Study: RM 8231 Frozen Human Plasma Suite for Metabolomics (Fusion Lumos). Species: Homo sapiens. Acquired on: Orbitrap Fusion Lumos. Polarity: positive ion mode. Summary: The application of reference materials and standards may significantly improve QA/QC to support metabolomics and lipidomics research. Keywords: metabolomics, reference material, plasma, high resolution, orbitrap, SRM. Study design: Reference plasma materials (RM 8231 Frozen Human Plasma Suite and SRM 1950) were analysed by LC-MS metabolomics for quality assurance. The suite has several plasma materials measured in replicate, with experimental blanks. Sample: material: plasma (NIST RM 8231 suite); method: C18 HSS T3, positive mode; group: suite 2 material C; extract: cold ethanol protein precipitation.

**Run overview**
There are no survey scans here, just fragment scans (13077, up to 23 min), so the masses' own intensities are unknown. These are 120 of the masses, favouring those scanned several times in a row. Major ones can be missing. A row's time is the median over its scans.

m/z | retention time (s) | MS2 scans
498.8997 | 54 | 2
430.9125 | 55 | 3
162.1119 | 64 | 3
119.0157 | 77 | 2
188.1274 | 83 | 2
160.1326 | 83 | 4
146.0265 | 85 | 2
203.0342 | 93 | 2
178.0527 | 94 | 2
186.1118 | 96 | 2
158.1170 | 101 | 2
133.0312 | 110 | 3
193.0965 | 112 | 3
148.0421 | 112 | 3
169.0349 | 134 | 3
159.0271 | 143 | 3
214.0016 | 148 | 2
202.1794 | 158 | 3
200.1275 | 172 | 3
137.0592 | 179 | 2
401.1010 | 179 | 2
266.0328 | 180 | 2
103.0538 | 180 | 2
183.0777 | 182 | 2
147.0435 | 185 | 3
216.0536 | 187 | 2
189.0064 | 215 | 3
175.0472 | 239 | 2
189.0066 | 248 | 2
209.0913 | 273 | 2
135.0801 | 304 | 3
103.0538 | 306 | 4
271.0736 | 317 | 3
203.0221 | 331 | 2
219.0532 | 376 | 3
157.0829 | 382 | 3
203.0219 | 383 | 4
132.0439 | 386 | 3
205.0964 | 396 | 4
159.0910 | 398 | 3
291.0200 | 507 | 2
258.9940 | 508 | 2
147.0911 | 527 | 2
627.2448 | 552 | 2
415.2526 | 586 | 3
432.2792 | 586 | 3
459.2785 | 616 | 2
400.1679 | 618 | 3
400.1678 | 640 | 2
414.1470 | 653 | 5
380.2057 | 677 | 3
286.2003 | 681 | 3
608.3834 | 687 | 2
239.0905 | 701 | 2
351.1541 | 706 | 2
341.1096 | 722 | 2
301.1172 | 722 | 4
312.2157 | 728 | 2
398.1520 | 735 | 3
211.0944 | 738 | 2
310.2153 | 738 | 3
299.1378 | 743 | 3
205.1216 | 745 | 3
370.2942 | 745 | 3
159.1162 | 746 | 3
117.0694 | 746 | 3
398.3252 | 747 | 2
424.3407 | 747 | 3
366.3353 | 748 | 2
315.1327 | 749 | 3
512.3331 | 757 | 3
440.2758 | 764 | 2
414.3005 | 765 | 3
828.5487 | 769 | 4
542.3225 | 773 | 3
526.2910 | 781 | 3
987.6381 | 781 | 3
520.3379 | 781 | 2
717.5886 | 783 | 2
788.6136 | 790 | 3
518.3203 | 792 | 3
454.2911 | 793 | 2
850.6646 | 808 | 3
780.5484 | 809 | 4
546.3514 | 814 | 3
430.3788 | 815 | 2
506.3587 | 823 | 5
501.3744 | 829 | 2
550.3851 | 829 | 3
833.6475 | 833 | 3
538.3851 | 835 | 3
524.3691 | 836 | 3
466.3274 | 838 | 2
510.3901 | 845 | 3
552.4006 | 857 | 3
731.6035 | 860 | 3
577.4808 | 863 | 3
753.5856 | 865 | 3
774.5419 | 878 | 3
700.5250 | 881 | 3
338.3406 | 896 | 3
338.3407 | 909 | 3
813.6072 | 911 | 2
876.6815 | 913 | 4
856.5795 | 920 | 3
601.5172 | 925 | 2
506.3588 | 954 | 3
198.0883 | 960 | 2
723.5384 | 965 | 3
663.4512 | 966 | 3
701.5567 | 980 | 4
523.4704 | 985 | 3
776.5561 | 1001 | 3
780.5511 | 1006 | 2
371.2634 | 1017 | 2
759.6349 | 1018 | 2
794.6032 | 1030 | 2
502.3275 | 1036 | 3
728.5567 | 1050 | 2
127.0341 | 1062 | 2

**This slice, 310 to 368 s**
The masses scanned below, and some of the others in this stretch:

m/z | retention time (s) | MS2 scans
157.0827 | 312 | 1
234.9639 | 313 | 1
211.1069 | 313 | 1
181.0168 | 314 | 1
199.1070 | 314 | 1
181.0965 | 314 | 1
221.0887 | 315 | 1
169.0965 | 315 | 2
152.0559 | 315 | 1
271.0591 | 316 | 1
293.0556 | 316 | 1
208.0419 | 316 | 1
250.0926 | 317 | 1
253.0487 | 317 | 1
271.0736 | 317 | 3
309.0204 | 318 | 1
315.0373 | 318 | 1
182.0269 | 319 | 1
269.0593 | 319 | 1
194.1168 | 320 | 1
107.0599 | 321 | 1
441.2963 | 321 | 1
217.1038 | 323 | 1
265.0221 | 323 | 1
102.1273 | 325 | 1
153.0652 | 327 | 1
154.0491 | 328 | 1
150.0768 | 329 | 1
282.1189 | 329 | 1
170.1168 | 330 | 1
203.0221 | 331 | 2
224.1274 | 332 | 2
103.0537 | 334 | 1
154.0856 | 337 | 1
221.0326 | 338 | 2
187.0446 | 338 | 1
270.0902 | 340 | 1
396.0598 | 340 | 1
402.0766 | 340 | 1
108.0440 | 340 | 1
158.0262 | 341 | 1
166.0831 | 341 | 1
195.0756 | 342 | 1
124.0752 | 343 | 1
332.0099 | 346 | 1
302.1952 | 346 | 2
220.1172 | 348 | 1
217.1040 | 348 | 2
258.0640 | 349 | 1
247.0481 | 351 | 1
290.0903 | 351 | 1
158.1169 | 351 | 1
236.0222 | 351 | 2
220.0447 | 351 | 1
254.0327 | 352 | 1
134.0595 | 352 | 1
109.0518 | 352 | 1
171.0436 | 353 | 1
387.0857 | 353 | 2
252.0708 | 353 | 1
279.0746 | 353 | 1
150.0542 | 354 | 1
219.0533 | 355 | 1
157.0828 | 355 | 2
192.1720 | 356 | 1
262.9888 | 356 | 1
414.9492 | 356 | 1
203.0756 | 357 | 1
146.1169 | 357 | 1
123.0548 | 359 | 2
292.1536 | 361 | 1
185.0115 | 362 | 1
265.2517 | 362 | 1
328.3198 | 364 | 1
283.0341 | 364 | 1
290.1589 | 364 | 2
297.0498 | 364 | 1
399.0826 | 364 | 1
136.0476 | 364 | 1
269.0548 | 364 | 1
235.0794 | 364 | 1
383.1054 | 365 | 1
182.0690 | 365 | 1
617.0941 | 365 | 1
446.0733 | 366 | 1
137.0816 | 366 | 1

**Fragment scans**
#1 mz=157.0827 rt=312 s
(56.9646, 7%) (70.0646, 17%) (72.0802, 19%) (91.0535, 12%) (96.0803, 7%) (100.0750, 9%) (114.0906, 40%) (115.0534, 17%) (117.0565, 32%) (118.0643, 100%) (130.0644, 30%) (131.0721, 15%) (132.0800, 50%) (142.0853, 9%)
Fragments with one fitting formula: 100.0750 C5H10NO+. No confident formula. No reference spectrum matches.

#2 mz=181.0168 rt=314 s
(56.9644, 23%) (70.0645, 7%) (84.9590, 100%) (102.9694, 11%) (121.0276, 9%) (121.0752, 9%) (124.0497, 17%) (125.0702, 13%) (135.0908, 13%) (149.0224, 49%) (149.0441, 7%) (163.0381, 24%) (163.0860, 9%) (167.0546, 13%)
Probably not a sample metabolite as such: calcium adduct ion, CaC7H9O3+.

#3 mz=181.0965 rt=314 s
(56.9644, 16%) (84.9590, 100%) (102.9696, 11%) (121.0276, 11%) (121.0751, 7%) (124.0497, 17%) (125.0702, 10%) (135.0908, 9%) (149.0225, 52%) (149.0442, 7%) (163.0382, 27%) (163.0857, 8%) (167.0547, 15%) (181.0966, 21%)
Composition C9H13N2O2+; not identified further. This ion alone may not settle the call. Much of the strong signal is not assigned to this ion.

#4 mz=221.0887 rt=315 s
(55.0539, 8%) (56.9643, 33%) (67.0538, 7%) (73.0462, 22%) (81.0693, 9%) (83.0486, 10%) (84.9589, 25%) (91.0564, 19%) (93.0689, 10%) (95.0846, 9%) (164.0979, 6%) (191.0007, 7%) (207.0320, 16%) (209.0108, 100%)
Composition C9H14N2NaO3+; not identified further. This ion alone may not settle the call. Much of the strong signal is not assigned to this ion.

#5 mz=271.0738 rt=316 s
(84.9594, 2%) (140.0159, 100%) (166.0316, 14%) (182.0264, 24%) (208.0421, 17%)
[M+H]+ of C11H14N2O4S, probably 3-(Cystein-S-yl)paracetamol, CC(=O)Nc1ccc(O)c(SCC(N)C(=O)O)c1. Likely class: Carboxylic acids and derivatives.
Fragment ions:
m/z 140.0159 C6H6NOS+
m/z 166.0316 C8H8NOS+
m/z 182.0264 C8H8NO2S+ (*Sc1cc(NC(C)=O)ccc1O)
m/z 208.0421 C10H10NO2S+ loss of CH5NO2
Structure candidates for C11H14N2O4S [M+H]+, most likely first:
3-(Cystein-S-yl)paracetamol, CC(=O)Nc1ccc(O)c(SCC(N)C(=O)O)c1, p=0.74
CC(=O)Nc1ccc(O)cc1SCC(N)C(=O)O, p=0.04
none of these, p=0.22

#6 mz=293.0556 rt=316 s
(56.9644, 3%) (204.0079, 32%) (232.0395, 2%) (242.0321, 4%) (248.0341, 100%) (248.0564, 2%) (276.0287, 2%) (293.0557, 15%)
Comes out with scan 5, and together they fit one molecule, C11H14N2O4S, as [M+H]+ there and [M+Na]+ here. [M+Na]+ of C11H14N2O4S, probably 3-(Cystein-S-yl)paracetamol, CC(=O)Nc1ccc(O)c(SCC(N)C(=O)O)c1.
Fragment ions:
m/z 204.0079 C8H7NNaO2S+ loss of C3H7NO2
m/z 248.0341 C10H11NNaO3S+ loss of CH3NO
m/z 293.0557 C11H14N2NaO4S+ precursor
Structure candidates for C11H14N2O4S [M+Na]+, most likely first:
3-(Cystein-S-yl)paracetamol, CC(=O)Nc1ccc(O)c(SCC(N)C(=O)O)c1, p=0.75
none of these, p=0.25

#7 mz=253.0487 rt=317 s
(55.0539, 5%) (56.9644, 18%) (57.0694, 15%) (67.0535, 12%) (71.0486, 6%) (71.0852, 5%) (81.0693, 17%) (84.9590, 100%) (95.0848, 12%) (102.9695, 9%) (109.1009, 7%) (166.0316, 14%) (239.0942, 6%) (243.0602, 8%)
Fragments with one fitting formula: 81.0693 C6H9+, 71.0852 C5H11+, 71.0486 C4H7O+, 67.0535 C5H7+, 57.0694 C4H9+, 55.0539 C4H7+. No confident formula. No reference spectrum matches.

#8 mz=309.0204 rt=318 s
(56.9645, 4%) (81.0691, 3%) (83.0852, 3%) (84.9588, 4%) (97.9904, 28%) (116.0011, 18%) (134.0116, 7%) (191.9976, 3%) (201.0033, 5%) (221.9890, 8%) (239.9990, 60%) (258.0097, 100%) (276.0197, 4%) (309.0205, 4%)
Likely metal adduct ion.

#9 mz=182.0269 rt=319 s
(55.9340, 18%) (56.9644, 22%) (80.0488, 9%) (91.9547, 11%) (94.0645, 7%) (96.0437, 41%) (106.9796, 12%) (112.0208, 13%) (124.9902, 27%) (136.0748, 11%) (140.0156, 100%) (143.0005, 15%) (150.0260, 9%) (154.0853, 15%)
Neutral losses: C2H2O to 140.0156. Fragments with one fitting formula: 96.0437 C5H6NO+, 94.0645 C6H8N+, 80.0488 C5H6N+. Candidate ion formulas, none certain: C8H8NO2S+ 0.22. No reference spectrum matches.

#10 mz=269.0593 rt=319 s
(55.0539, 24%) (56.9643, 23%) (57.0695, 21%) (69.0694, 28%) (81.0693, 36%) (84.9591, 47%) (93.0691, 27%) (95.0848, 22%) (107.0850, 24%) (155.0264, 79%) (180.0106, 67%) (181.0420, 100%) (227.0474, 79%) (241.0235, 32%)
Neutral losses: C2H2O to 227.0474. Fragments with one fitting formula: 107.0850 C8H11+, 95.0848 C7H11+, 93.0691 C7H9+, 81.0693 C6H9+, 69.0694 C5H9+, 57.0695 C4H9+, 55.0539 C4H7+. No confident formula. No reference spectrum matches.

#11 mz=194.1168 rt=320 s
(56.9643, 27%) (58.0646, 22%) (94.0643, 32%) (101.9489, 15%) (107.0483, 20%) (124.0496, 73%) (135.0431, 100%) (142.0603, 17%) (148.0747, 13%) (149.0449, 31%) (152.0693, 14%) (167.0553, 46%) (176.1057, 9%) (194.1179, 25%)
Composition C11H16NO2+; not identified further.

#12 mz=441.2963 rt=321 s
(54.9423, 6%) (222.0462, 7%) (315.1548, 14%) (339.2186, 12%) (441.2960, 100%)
Likely formula C26H42O4 ([M+Na]+, ion C26H42NaO4+).

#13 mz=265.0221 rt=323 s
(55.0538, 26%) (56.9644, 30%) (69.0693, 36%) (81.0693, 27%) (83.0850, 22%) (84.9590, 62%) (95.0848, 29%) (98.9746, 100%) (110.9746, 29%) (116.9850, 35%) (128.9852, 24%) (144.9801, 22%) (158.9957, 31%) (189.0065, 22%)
Probably not a sample metabolite as such: calcium adduct ion, CaC7H13O8+. This scan alone may not settle the call.

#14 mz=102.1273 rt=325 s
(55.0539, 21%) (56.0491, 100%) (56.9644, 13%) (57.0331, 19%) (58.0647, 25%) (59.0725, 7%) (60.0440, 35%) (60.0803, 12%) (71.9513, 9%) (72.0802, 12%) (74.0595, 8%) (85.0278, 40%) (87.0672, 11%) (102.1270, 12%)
Best ion formula, uncertain: C6H16N+.

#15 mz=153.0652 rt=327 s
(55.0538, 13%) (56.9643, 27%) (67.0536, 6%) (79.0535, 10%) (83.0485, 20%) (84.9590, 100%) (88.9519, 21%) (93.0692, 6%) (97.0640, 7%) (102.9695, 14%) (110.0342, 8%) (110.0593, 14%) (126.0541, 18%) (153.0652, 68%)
Composition C7H9N2O2+; not identified further. This scan alone may not settle the call. Much of the strong signal is not assigned to this ion.

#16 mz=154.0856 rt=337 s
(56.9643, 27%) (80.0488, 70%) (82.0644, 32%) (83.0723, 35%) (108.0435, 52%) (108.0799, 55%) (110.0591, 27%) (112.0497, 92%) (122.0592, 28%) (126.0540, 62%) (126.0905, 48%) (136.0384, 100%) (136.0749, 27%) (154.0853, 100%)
Composition C8H12NO2+; not identified further.
Fragment ions:
m/z 80.0488 C5H6N+ loss of C3H6O2
m/z 82.0644 C5H8N+ loss of C3H4O2
m/z 108.0435 C6H6NO+ loss of C2H6O
m/z 108.0799 C7H10N+ loss of CH2O2
m/z 110.0591 C6H8NO+ loss of C2H4O
m/z 122.0592 C7H8NO+ loss of CH4O
m/z 126.0540 C6H8NO2+ loss of C2H4
m/z 126.0905 C7H12NO+ loss of CO
m/z 136.0749 C8H10NO+ loss of H2O
m/z 154.0853 C8H12NO2+ precursor

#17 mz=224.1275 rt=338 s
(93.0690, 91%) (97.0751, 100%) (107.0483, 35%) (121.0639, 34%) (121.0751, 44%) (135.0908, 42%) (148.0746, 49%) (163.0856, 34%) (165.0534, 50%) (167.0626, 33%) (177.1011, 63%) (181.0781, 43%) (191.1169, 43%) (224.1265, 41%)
Best ion formula, uncertain: C12H18NO3+. Much of the strong signal is not assigned to this ion.

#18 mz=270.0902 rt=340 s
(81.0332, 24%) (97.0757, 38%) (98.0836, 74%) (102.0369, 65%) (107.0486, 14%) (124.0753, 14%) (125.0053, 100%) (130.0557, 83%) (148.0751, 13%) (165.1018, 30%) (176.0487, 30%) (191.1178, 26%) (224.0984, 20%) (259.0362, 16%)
Likely formula C11H15N3O3S ([M+H]+, ion C11H16N3O3S+).
Fragment ions:
m/z 81.0332 C5H5O+
m/z 97.0757 C5H9N2+
m/z 102.0369 C4H8NS+
m/z 107.0486 C7H7O+
m/z 124.0753 C7H10NO+
m/z 125.0053 C6H5OS+
m/z 148.0751 C9H10NO+
m/z 165.1018 C9H13N2O+

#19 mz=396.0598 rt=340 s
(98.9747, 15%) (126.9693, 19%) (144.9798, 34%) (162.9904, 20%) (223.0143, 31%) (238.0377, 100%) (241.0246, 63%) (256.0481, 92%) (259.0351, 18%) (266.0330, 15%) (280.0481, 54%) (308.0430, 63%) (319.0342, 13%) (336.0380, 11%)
Neutral losses: C2H4O2 to 336.0380. No confident formula. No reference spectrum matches.

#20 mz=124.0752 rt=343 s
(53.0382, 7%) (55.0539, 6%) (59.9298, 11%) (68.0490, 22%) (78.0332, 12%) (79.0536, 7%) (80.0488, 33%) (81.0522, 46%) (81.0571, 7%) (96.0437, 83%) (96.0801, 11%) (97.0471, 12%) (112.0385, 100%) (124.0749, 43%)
Likely formula C7H9NO ([M+H]+, ion C7H10NO+).

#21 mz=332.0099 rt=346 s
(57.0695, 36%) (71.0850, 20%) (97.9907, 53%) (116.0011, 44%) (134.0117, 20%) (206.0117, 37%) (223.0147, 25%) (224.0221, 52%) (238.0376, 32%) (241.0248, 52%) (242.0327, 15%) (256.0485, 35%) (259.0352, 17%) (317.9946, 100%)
Fragments with one fitting formula: 71.0850 C5H11+, 57.0695 C4H9+. No confident formula. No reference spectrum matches.

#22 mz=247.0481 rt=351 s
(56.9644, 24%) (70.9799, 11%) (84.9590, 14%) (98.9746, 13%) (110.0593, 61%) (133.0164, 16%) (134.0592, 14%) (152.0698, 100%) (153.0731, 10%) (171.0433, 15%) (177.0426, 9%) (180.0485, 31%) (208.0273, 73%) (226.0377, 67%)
Probably not a sample metabolite as such: calcium adduct ion, CaC8H15O6+.

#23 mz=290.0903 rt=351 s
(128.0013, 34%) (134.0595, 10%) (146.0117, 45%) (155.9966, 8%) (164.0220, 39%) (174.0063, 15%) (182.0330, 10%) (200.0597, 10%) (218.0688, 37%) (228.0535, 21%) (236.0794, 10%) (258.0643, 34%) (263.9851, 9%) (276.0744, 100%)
Likely metal adduct ion.

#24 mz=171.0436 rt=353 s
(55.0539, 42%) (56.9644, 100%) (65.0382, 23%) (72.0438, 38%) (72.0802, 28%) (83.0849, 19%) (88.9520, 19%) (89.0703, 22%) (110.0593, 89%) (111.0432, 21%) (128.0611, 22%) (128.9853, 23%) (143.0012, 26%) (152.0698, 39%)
Fragments with one fitting formula: 110.0593 C6H8NO+, 89.0703 C3H9N2O+, 65.0382 C5H5+. No confident formula. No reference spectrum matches.

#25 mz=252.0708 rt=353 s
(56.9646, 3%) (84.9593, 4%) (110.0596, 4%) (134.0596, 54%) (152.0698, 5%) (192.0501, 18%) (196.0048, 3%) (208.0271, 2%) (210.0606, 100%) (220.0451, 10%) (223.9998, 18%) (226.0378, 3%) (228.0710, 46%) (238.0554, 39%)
Neutral losses: CH4O to 220.0451, C2H2O to 210.0606, C2H4O2 to 192.0501. Candidate ion formulas, none certain: C9H18NO3S2+ 0.33. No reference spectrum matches.

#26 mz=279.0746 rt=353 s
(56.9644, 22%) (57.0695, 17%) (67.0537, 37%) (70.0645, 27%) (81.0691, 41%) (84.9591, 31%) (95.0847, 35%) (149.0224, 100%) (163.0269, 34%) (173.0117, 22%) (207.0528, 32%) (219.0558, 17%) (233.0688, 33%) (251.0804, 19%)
Probably not a sample metabolite as such: calcium adduct ion, CaC9H19O7+.

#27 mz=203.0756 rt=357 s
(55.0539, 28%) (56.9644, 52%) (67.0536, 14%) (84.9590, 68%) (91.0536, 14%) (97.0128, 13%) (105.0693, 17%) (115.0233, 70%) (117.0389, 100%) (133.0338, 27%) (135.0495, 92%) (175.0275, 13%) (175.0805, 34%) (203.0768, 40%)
Neutral losses: CO to 175.0805. No confident formula. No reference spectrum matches.

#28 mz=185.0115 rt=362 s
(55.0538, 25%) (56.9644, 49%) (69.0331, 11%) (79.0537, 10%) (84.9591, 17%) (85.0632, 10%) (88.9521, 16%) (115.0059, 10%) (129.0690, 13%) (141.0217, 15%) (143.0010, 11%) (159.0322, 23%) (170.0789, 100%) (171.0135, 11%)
Neutral losses: C2H2O to 143.0010, CO2 to 141.0217. Fragments with one fitting formula: 69.0331 C4H5O+. No confident formula. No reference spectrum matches.

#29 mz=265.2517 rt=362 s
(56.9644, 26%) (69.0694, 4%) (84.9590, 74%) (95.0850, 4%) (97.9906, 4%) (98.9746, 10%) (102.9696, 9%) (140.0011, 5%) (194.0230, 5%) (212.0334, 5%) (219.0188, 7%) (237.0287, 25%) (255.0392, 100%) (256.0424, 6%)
Composition C18H33O+; not identified further. This scan alone may not settle the call. Much of the strong signal is not assigned to this ion.

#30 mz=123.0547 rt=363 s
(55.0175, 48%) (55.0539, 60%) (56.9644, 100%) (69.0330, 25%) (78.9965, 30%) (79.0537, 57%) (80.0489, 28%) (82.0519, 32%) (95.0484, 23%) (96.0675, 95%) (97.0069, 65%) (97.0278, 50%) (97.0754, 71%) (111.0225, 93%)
Composition C6H7N2O+; not identified further. This scan alone may not settle the call. Much of the strong signal is not assigned to this ion.

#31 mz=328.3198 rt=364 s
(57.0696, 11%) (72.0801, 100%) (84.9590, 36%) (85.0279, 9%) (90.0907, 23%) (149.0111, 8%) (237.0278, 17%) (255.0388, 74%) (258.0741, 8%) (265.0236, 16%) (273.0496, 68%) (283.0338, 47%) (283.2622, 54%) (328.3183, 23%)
Best ion formula, uncertain: C20H42NO2+. Much of the strong signal is not assigned to this ion.

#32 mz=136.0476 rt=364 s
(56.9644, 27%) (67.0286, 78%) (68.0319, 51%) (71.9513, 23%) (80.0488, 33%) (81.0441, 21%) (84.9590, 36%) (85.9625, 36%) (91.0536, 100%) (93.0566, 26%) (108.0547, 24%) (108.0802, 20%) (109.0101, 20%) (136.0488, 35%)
Composition C4H7N3NaO+; not identified further. This ion alone may not settle the call.

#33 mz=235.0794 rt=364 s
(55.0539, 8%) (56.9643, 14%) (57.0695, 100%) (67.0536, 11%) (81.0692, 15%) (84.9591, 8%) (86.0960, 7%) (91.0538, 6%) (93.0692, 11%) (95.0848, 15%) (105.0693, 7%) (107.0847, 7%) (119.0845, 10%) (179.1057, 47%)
Fragments with one fitting formula: 119.0845 C9H11+, 107.0847 C8H11+, 105.0693 C8H9+, 95.0848 C7H11+, 93.0692 C7H9+, 91.0538 C7H7+, 81.0692 C6H9+, 67.0536 C5H7+, 57.0695 C4H9+, 55.0539 C4H7+. No confident formula. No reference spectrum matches.

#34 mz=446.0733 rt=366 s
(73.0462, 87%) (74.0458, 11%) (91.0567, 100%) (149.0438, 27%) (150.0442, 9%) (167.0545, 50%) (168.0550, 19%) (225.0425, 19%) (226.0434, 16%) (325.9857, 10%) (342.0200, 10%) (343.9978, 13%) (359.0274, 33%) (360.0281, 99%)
Likely siloxane background ion.

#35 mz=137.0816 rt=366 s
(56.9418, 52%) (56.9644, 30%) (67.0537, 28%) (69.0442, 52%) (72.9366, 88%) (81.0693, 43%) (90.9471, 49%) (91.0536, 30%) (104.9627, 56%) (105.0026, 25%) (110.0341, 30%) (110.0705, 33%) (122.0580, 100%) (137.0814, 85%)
Best ion formula, uncertain: C6H9N4+.

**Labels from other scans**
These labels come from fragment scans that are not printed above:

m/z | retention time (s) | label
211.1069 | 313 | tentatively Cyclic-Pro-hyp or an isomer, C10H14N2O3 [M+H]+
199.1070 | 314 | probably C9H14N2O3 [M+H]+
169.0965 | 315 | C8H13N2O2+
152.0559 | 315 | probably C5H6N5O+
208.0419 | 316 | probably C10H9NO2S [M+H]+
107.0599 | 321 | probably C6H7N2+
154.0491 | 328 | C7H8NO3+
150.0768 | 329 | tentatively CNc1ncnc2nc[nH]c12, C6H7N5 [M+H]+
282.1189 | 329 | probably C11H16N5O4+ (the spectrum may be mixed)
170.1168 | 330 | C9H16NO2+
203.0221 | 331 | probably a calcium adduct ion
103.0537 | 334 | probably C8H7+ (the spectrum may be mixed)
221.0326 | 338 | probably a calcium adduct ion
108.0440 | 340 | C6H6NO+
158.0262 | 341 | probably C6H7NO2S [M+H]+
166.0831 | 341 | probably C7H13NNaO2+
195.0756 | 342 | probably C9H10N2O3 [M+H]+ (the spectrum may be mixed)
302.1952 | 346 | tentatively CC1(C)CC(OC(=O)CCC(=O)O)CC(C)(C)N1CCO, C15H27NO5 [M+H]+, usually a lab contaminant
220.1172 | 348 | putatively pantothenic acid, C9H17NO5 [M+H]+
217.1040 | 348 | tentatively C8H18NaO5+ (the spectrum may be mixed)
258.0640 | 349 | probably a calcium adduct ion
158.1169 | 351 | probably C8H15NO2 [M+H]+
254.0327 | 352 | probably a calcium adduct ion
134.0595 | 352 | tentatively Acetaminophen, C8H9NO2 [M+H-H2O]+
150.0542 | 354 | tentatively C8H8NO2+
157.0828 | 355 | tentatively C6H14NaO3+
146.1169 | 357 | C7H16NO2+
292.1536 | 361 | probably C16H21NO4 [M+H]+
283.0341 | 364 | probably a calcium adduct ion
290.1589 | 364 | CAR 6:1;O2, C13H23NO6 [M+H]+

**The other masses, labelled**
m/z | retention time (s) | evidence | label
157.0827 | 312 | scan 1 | no label
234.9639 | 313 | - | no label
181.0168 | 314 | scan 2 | probably a calcium adduct ion
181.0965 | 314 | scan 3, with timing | probably [M+H-H2O]+ of the molecule that gives 199.1070 (C9H14N2O3)
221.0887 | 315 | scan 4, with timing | probably [M+Na]+ of the molecule that gives 199.1070 (C9H14N2O3)
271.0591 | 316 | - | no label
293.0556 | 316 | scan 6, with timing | probably [M+Na]+ of the molecule that gives 271.0736 (likely 3-(Cystein-S-yl)paracetamol)
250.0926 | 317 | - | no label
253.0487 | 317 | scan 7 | no label
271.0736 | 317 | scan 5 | likely 3-(Cystein-S-yl)paracetamol, C11H14N2O4S [M+H]+
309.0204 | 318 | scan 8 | probably a metal adduct ion
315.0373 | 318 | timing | probably [M+2Na-H]+ of the molecule that gives 271.0736 (likely 3-(Cystein-S-yl)paracetamol)
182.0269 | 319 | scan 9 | no label
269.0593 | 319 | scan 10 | no label
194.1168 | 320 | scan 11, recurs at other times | probably C11H16NO2+ (perhaps background, or a peak's tail)
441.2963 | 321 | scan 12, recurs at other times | probably C26H42O4 [M+Na]+ (perhaps background, or a peak's tail)
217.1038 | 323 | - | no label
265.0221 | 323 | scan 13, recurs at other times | probably a calcium adduct ion (perhaps background, or a peak's tail)
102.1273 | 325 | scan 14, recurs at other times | tentatively C6H16N+ (perhaps background, or a peak's tail)
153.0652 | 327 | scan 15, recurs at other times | probably C7H9N2O2+ (the spectrum may be mixed) (perhaps background, or a peak's tail)
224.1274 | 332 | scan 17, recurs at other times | tentatively C12H18NO3+ (the spectrum may be mixed) (perhaps background, or a peak's tail)
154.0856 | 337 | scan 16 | C8H12NO2+
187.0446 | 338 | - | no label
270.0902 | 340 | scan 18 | probably C11H15N3O3S [M+H]+
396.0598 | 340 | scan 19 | no label
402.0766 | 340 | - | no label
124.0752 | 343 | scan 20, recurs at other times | probably C7H9NO [M+H]+ (perhaps background, or a peak's tail)
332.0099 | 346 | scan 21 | no label
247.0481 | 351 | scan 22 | probably a calcium adduct ion
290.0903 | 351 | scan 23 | probably a metal adduct ion
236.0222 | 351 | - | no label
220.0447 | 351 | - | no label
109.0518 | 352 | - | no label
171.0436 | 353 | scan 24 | no label
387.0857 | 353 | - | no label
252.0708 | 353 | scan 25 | no label
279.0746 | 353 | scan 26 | probably a calcium adduct ion
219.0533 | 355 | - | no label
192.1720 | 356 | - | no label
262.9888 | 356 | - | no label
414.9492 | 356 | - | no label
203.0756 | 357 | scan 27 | no label
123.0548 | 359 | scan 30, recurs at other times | probably C6H7N2O+ (the spectrum may be mixed) (perhaps background, or a peak's tail)
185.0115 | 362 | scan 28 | no label
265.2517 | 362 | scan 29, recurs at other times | probably C18H33O+ (the spectrum may be mixed) (perhaps background, or a peak's tail)
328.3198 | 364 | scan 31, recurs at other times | tentatively C20H42NO2+ (the spectrum may be mixed) (perhaps background, or a peak's tail)
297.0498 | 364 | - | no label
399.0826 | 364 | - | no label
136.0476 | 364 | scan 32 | probably C4H7N3NaO+
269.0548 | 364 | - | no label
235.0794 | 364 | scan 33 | no label
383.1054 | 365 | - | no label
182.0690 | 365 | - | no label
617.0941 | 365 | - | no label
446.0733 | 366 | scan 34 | probably a siloxane background ion
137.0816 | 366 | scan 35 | tentatively C6H9N4+

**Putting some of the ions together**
- At 314 s, 3 masses probably come from one molecule, C9H14N2O3: 199.1070 [M+H]+, 221.0887 [M+Na]+ and 181.0965 [M+H-H2O]+.
- At 317 s, 3 masses probably come from one molecule, likely 3-(Cystein-S-yl)paracetamol (C11H14N2O4S): 271.0736 [M+H]+, 293.0556 [M+Na]+ and 315.0373 [M+2Na-H]+.